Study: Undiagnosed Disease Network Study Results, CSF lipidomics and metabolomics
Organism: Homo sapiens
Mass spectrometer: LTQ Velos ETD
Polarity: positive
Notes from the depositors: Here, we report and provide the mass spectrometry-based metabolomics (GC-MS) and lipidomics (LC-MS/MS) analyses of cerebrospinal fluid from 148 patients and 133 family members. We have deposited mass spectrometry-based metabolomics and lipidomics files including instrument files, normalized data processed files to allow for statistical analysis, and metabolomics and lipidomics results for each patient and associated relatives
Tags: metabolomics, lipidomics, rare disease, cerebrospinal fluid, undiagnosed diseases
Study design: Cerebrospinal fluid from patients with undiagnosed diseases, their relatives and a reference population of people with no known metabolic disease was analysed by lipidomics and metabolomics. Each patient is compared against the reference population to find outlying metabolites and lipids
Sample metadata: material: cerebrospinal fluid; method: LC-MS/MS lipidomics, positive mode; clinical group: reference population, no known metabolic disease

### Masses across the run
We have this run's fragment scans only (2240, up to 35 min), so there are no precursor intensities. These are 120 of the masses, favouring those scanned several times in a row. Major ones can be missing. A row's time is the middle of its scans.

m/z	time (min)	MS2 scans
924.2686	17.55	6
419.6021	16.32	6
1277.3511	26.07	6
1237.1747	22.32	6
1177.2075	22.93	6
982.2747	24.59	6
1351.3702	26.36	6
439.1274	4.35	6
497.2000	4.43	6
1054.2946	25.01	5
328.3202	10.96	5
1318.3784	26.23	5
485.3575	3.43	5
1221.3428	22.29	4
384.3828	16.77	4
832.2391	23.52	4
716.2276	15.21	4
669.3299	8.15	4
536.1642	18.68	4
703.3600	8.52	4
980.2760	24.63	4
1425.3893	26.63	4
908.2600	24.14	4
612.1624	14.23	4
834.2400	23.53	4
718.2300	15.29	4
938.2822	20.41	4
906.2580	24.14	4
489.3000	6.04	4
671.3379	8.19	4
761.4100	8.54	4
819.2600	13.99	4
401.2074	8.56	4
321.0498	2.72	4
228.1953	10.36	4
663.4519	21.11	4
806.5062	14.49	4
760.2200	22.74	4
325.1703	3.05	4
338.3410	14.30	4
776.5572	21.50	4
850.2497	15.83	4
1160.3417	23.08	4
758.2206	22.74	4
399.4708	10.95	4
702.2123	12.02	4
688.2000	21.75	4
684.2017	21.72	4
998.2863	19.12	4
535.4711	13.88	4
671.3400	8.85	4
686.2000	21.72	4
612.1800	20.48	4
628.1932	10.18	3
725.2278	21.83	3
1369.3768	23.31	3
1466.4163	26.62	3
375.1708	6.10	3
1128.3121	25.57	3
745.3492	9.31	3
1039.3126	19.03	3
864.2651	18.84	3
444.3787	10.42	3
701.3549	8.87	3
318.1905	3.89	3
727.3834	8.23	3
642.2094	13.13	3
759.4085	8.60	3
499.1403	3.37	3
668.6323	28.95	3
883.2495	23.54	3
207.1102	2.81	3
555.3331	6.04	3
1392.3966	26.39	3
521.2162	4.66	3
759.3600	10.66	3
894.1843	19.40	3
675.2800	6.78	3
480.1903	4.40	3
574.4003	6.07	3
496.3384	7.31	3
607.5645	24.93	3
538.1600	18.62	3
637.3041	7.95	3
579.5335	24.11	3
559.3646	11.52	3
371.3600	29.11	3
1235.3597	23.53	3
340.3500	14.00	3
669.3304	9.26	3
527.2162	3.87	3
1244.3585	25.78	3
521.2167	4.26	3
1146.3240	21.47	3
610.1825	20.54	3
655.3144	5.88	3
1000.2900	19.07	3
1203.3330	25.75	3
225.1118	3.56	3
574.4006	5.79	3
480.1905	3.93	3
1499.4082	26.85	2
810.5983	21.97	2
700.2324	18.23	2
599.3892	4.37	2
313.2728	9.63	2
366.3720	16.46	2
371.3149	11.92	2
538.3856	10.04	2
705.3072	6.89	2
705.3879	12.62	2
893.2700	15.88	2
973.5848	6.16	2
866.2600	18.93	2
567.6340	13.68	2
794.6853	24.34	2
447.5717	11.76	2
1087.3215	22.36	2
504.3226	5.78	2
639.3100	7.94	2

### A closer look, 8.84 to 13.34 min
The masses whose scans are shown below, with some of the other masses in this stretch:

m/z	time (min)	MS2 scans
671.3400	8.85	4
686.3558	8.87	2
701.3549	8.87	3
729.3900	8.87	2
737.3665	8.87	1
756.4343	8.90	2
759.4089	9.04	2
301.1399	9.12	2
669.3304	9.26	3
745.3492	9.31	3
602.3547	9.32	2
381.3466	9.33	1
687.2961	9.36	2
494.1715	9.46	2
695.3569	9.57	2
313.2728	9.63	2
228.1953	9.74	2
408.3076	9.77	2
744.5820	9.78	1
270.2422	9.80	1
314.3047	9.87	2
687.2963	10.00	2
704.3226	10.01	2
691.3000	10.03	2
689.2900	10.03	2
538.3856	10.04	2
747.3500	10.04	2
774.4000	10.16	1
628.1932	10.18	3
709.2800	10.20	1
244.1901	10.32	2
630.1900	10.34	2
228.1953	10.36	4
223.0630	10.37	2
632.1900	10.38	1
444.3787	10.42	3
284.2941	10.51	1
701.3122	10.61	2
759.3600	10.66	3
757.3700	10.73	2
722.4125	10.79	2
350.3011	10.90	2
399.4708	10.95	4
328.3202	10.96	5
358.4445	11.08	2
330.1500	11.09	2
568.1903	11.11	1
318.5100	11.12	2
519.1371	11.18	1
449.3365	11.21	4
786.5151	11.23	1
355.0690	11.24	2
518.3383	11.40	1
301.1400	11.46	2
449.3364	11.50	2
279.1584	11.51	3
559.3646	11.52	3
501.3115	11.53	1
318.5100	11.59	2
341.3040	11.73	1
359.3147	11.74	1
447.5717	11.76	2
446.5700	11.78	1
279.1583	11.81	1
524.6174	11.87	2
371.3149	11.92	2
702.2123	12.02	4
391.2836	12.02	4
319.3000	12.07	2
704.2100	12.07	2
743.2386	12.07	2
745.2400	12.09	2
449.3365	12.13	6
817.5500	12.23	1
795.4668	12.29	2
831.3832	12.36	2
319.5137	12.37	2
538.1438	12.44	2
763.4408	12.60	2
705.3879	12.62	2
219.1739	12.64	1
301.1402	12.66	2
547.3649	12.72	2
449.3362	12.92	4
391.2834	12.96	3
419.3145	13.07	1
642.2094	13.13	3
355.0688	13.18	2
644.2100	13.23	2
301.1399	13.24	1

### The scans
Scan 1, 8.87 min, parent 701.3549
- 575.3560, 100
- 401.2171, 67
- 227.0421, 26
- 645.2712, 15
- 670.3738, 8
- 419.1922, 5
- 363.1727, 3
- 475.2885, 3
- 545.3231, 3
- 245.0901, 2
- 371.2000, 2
Best ion formula, uncertain: C35H59O10P2+. This scan alone may not settle the call.

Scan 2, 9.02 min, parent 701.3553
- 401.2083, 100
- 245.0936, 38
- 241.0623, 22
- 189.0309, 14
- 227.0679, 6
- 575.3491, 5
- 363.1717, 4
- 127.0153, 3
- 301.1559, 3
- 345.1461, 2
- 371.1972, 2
Best ion formula, uncertain: C35H59O10P2+. Estimated probability 0.75.
Peak assignments:
  189.0309: C7H10O4P+
  227.0679: C7H16O6P+
  241.0623: C11H14O4P+
  245.0936: C11H18O4P+
  401.2083: C20H34O6P+
  575.3491: C33H52O6P+

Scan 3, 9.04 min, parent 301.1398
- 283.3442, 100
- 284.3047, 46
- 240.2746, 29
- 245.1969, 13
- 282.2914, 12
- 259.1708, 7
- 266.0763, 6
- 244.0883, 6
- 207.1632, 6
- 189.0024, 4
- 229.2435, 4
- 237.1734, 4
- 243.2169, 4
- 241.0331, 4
Ion formula C16H22NaO4+; adduct and structure open. Another ion of the same compound would help confirm this.

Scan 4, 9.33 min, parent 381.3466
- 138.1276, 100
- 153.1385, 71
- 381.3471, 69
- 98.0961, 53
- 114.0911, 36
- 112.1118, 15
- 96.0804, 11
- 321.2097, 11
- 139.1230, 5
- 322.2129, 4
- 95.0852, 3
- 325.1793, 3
Best ion formula, uncertain: C23H45N2O2+. Estimated probability 0.68.
Peak assignments:
  96.0804: C6H10N+
  98.0961: C6H12N+
  112.1118: C7H14N+
  114.0911: C6H12NO+
  138.1276: C9H16N+
  139.1230: C8H15N2+
  153.1385: C9H17N2+
  381.3471: precursor

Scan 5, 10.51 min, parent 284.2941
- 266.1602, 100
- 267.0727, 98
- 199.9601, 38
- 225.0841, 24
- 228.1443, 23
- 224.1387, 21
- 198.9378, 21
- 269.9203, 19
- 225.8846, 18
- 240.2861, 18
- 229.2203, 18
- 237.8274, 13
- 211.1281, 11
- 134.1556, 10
Best ion formula, uncertain: C18H38NO+. Much of the strong signal is not assigned to this ion.

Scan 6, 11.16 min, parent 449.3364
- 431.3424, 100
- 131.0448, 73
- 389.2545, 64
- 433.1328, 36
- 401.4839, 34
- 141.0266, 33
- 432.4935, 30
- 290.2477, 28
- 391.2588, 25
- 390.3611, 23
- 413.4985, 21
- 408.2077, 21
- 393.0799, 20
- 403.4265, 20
Best ion formula, uncertain: C26H45N2O4+. This scan alone may not settle the call.

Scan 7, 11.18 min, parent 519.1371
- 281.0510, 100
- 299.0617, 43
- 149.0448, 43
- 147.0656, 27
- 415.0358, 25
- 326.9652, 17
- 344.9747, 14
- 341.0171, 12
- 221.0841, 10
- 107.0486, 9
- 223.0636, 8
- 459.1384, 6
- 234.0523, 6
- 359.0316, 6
Fragments with one fitting formula: 149.0448 C5H9O5+, 107.0486 C7H7O+.

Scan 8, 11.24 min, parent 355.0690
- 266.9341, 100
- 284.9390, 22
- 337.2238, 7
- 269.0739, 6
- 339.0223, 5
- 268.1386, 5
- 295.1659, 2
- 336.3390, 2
Reads as siloxane background ion. This scan alone may not settle the call. Estimated probability 0.93.

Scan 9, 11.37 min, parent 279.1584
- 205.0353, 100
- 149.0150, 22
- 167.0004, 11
Best ion formula, uncertain: C16H23O4+. Much of the strong signal is not assigned to this ion.

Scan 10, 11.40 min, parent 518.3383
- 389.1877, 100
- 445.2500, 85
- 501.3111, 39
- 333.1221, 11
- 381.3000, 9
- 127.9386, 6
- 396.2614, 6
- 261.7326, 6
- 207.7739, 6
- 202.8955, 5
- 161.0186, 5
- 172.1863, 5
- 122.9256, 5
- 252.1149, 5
Best ion formula, uncertain: C30H49NO4P+. Another ion of the same compound would help confirm this. Estimated probability 0.69.
Peak assignments:
  389.1877: C22H30O4P+
  445.2500: C26H38O4P+ (loss of C4H11N)
  501.3111: C30H46O4P+ (loss of NH3)

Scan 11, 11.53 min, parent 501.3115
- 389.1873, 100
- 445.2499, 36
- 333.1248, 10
C30H46O4P+; most likely C30H45O4P as [M+H]+. No structure assigned. Estimated probability 0.78.
Ranked candidates for C30H45O4P [M+H]+:
  CC1c2cc(C(C)(C)C)cc(C(C)(C)C)c2OP(=O)(O)Oc2c1cc(C(C)(C)C)cc2C(C)(C)C, p=0.22
  Cc1c(C(C)(C)C)cc(C(C)(C)C)c2c1-c1c(C)c(C(C)(C)C)cc(C(C)(C)C)c1OP(=O)(O)O2, p=0.06
  CC(C)(C)c1cc2c(c(C(C)(C)C)c1)OP(=O)(O)Oc1c(cc(C(C)(C)C)cc1C(C)(C)C)CC2, p=0.04
  something else, p=0.68
Peak assignments:
  333.1248: C18H22O4P+
  389.1873: C22H30O4P+
  445.2499: C26H38O4P+ (loss of C4H8)

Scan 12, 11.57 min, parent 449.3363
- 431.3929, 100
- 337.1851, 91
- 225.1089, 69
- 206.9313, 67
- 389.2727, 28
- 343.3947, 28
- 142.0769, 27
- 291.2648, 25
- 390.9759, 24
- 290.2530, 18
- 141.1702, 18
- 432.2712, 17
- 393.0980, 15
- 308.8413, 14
Best ion formula, uncertain: C26H45N2O4+. This scan alone may not settle the call. Much of the strong signal is not assigned to this ion.

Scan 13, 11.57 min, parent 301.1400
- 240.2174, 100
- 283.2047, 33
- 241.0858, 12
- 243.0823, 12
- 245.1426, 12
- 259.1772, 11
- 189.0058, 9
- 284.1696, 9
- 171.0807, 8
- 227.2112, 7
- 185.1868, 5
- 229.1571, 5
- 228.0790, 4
Ion formula C16H22NaO4+; adduct and structure open. Another ion of the same compound would help confirm this.

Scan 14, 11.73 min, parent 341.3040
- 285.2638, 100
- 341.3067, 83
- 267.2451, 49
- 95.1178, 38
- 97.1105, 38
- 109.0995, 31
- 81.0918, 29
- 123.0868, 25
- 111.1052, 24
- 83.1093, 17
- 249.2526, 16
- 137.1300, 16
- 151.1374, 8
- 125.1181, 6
Best ion formula, uncertain: C21H41O3+. This scan alone may not settle the call. Much of the strong signal is not assigned to this ion.

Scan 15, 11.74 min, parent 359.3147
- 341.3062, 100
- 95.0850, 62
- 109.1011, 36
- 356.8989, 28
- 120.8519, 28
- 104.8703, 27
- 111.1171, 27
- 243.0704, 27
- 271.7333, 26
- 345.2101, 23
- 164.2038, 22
Ion formula C21H43O4+; adduct and structure open.

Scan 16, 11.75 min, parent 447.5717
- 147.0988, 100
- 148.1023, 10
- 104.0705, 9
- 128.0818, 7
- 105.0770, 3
Fragments with one fitting formula: 128.0818 C5H10N3O+, 104.0705 C4H10NO2+.

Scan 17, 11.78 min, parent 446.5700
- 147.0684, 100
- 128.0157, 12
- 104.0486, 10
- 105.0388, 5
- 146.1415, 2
Reads as siloxane background ion. This scan alone may not settle the call. Estimated probability 0.90.

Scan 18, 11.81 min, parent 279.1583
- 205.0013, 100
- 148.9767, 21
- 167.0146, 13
Best ion formula, uncertain: C16H23O4+. Much of the strong signal is not assigned to this ion.

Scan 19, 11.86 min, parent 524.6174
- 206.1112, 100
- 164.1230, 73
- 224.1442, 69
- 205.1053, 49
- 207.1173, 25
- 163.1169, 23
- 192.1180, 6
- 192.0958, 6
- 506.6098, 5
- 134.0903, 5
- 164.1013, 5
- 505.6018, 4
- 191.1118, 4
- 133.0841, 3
Reads as inorganic or metal-containing ion. This scan alone may not settle the call. Estimated probability 0.76.

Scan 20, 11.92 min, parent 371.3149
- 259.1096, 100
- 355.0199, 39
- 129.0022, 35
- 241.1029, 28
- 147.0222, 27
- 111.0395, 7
Ion formula C22H43O4+; adduct and structure open. This scan alone may not settle the call. Much of the strong signal is not assigned to this ion.

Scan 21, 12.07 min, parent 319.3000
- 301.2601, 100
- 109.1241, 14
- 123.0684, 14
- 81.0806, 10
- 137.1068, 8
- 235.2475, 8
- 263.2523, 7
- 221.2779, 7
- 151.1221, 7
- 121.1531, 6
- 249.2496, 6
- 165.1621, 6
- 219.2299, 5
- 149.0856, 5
Ion formula C22H39O+; adduct and structure open. This scan alone may not settle the call. Much of the strong signal is not assigned to this ion.

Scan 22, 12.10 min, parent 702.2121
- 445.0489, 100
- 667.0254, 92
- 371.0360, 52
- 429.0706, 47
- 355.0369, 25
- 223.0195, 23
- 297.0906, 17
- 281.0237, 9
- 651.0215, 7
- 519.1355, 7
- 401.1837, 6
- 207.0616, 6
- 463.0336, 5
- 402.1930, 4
Reads as siloxane background ion. This scan alone may not settle the call. Estimated probability 0.93.

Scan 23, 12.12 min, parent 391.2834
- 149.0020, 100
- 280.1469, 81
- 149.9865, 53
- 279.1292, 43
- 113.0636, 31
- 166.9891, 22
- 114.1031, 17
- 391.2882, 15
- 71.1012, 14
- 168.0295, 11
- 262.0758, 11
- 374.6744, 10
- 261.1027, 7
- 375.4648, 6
Best ion formula, uncertain: C24H39O4+. This scan alone may not settle the call. Much of the strong signal is not assigned to this ion.

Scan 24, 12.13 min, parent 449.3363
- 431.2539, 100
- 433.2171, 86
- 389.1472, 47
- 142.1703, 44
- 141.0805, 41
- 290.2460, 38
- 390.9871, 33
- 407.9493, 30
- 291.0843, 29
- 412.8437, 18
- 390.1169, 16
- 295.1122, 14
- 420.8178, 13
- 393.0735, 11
Best ion formula, uncertain: C26H45N2O4+. This scan alone may not settle the call. Much of the strong signal is not assigned to this ion.

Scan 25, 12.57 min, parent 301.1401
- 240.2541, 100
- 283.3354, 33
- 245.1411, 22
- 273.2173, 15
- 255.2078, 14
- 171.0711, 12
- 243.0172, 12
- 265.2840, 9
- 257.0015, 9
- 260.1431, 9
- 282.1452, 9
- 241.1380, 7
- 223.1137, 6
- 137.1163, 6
Best ion formula, uncertain: C16H22NaO4+. This scan alone may not settle the call.

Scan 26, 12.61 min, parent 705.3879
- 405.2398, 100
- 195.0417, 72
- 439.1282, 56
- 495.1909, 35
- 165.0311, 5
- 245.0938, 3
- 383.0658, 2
Formula candidates: C35H63O10P2+ 0.27.

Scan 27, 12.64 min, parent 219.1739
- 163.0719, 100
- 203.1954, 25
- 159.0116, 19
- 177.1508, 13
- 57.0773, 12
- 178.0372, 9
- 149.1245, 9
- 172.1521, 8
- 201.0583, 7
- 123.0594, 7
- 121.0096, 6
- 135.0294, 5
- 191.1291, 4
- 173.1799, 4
Best ion formula, uncertain: C15H23O+. This scan alone may not settle the call. Much of the strong signal is not assigned to this ion.

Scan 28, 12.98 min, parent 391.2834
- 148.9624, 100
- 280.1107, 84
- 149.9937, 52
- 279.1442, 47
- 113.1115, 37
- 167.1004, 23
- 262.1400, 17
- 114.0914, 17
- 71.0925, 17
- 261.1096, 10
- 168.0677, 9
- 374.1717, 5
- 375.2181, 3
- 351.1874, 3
Best ion formula, uncertain: C24H39O4+. This scan alone may not settle the call. Much of the strong signal is not assigned to this ion.

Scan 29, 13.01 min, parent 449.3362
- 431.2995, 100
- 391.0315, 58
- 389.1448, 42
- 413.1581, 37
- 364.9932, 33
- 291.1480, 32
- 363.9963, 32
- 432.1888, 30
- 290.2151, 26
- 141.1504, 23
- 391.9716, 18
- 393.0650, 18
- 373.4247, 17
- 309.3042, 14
Best ion formula, uncertain: C26H45N2O4+. This scan alone may not settle the call. Much of the strong signal is not assigned to this ion.

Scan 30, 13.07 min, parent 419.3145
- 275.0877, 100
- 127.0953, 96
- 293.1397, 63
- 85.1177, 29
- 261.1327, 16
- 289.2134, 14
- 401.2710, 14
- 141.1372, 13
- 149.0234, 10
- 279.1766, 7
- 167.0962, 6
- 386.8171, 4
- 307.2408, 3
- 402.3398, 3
Ion formula C26H43O4+; adduct and structure open. This scan alone may not settle the call. Much of the strong signal is not assigned to this ion.

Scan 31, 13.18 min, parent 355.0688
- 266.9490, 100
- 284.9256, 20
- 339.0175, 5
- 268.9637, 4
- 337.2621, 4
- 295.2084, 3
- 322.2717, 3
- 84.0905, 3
Reads as siloxane background ion. This scan alone may not settle the call. Estimated probability 0.93.

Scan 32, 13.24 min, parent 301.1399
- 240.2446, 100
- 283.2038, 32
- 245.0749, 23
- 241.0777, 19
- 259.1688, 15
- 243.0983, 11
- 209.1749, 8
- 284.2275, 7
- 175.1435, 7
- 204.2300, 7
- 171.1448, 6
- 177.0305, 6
Ion formula C16H22NaO4+; adduct and structure open. Another ion of the same compound would help confirm this.

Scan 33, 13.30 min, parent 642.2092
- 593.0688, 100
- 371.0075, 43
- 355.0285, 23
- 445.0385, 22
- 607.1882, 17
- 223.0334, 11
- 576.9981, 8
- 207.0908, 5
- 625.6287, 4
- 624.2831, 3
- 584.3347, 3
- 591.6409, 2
Reads as siloxane background ion. This scan alone may not settle the call. Estimated probability 0.93.

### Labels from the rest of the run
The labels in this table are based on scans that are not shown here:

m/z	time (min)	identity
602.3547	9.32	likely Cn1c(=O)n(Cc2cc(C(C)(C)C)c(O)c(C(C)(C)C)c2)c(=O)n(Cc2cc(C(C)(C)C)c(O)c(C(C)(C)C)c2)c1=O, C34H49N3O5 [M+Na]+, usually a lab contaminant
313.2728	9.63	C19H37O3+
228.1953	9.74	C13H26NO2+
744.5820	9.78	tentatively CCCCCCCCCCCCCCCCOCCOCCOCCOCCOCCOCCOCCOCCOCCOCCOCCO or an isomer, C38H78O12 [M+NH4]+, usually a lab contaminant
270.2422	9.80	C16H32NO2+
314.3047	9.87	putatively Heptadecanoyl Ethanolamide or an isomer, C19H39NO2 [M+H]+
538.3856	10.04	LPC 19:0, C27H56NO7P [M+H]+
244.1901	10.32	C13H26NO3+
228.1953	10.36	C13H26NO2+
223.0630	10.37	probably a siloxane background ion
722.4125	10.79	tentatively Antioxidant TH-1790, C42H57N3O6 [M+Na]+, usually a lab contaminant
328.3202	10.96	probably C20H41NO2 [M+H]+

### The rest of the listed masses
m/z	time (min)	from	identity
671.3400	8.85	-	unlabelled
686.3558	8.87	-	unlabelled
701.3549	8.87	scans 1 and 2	tentatively C35H59O10P2+
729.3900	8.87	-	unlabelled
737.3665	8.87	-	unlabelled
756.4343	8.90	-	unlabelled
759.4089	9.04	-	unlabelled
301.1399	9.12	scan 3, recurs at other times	probably C16H22NaO4+ (perhaps background, or a peak's tail)
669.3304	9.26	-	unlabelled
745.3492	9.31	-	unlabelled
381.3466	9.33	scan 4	tentatively C23H45N2O2+
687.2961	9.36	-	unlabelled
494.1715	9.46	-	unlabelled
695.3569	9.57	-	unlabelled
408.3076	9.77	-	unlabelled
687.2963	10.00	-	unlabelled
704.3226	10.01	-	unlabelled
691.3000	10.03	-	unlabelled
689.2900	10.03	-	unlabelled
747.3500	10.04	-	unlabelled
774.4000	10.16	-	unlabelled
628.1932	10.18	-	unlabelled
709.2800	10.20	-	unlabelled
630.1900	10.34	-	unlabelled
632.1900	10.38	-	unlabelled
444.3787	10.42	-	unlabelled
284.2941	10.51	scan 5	tentatively C18H38NO+ (the spectrum may be mixed)
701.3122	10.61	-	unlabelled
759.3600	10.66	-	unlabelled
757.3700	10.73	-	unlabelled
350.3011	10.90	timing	probably [M+Na]+ of the molecule that gives 328.3202 (C20H41NO2)
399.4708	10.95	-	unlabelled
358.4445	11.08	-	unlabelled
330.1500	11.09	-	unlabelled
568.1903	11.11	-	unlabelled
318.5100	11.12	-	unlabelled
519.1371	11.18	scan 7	unlabelled
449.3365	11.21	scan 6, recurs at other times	tentatively C26H45N2O4+ (perhaps background, or a peak's tail)
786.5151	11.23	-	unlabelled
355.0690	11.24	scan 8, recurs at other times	probably a siloxane background ion (perhaps background, or a peak's tail)
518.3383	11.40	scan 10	tentatively C30H49NO4P+
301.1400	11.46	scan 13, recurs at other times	probably C16H22NaO4+ (perhaps background, or a peak's tail)
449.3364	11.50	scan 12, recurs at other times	tentatively C26H45N2O4+ (the spectrum may be mixed) (perhaps background, or a peak's tail)
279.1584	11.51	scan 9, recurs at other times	tentatively C16H23O4+ (the spectrum may be mixed) (perhaps background, or a peak's tail)
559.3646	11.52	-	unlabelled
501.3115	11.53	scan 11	probably C30H45O4P [M+H]+
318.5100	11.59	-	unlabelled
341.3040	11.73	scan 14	tentatively C21H41O3+ (the spectrum may be mixed)
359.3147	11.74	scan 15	probably C21H43O4+
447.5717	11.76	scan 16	unlabelled
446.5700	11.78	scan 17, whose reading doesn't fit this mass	unlabelled
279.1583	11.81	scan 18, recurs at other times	tentatively C16H23O4+ (the spectrum may be mixed) (perhaps background, or a peak's tail)
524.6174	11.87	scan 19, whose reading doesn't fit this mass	unlabelled
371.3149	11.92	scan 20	probably C22H43O4+ (the spectrum may be mixed)
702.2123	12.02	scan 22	probably a siloxane background ion
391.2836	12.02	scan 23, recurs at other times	tentatively C24H39O4+ (the spectrum may be mixed) (perhaps background, or a peak's tail)
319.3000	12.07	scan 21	probably C22H39O+ (the spectrum may be mixed)
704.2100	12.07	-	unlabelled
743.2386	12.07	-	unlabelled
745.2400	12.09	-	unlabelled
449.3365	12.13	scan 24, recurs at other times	tentatively C26H45N2O4+ (the spectrum may be mixed) (perhaps background, or a peak's tail)
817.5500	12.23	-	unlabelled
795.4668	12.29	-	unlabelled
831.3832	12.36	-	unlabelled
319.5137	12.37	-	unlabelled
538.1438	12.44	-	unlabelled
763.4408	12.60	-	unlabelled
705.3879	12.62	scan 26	unlabelled
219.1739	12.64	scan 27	tentatively C15H23O+ (the spectrum may be mixed)
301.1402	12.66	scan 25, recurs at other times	tentatively C16H22NaO4+ (perhaps background, or a peak's tail)
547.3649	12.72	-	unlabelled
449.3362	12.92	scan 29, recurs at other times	tentatively C26H45N2O4+ (the spectrum may be mixed) (perhaps background, or a peak's tail)
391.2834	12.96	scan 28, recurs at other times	tentatively C24H39O4+ (the spectrum may be mixed) (perhaps background, or a peak's tail)
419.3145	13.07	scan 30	probably C26H43O4+ (the spectrum may be mixed)
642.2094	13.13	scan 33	probably a siloxane background ion
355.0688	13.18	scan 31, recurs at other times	probably a siloxane background ion (perhaps background, or a peak's tail)
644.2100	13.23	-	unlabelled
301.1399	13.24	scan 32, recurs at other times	probably C16H22NaO4+ (perhaps background, or a peak's tail)

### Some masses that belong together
- At 10.96 min, 2 masses probably come from one molecule, C20H41NO2: 328.3202 [M+H]+ and 350.3011 [M+Na]+.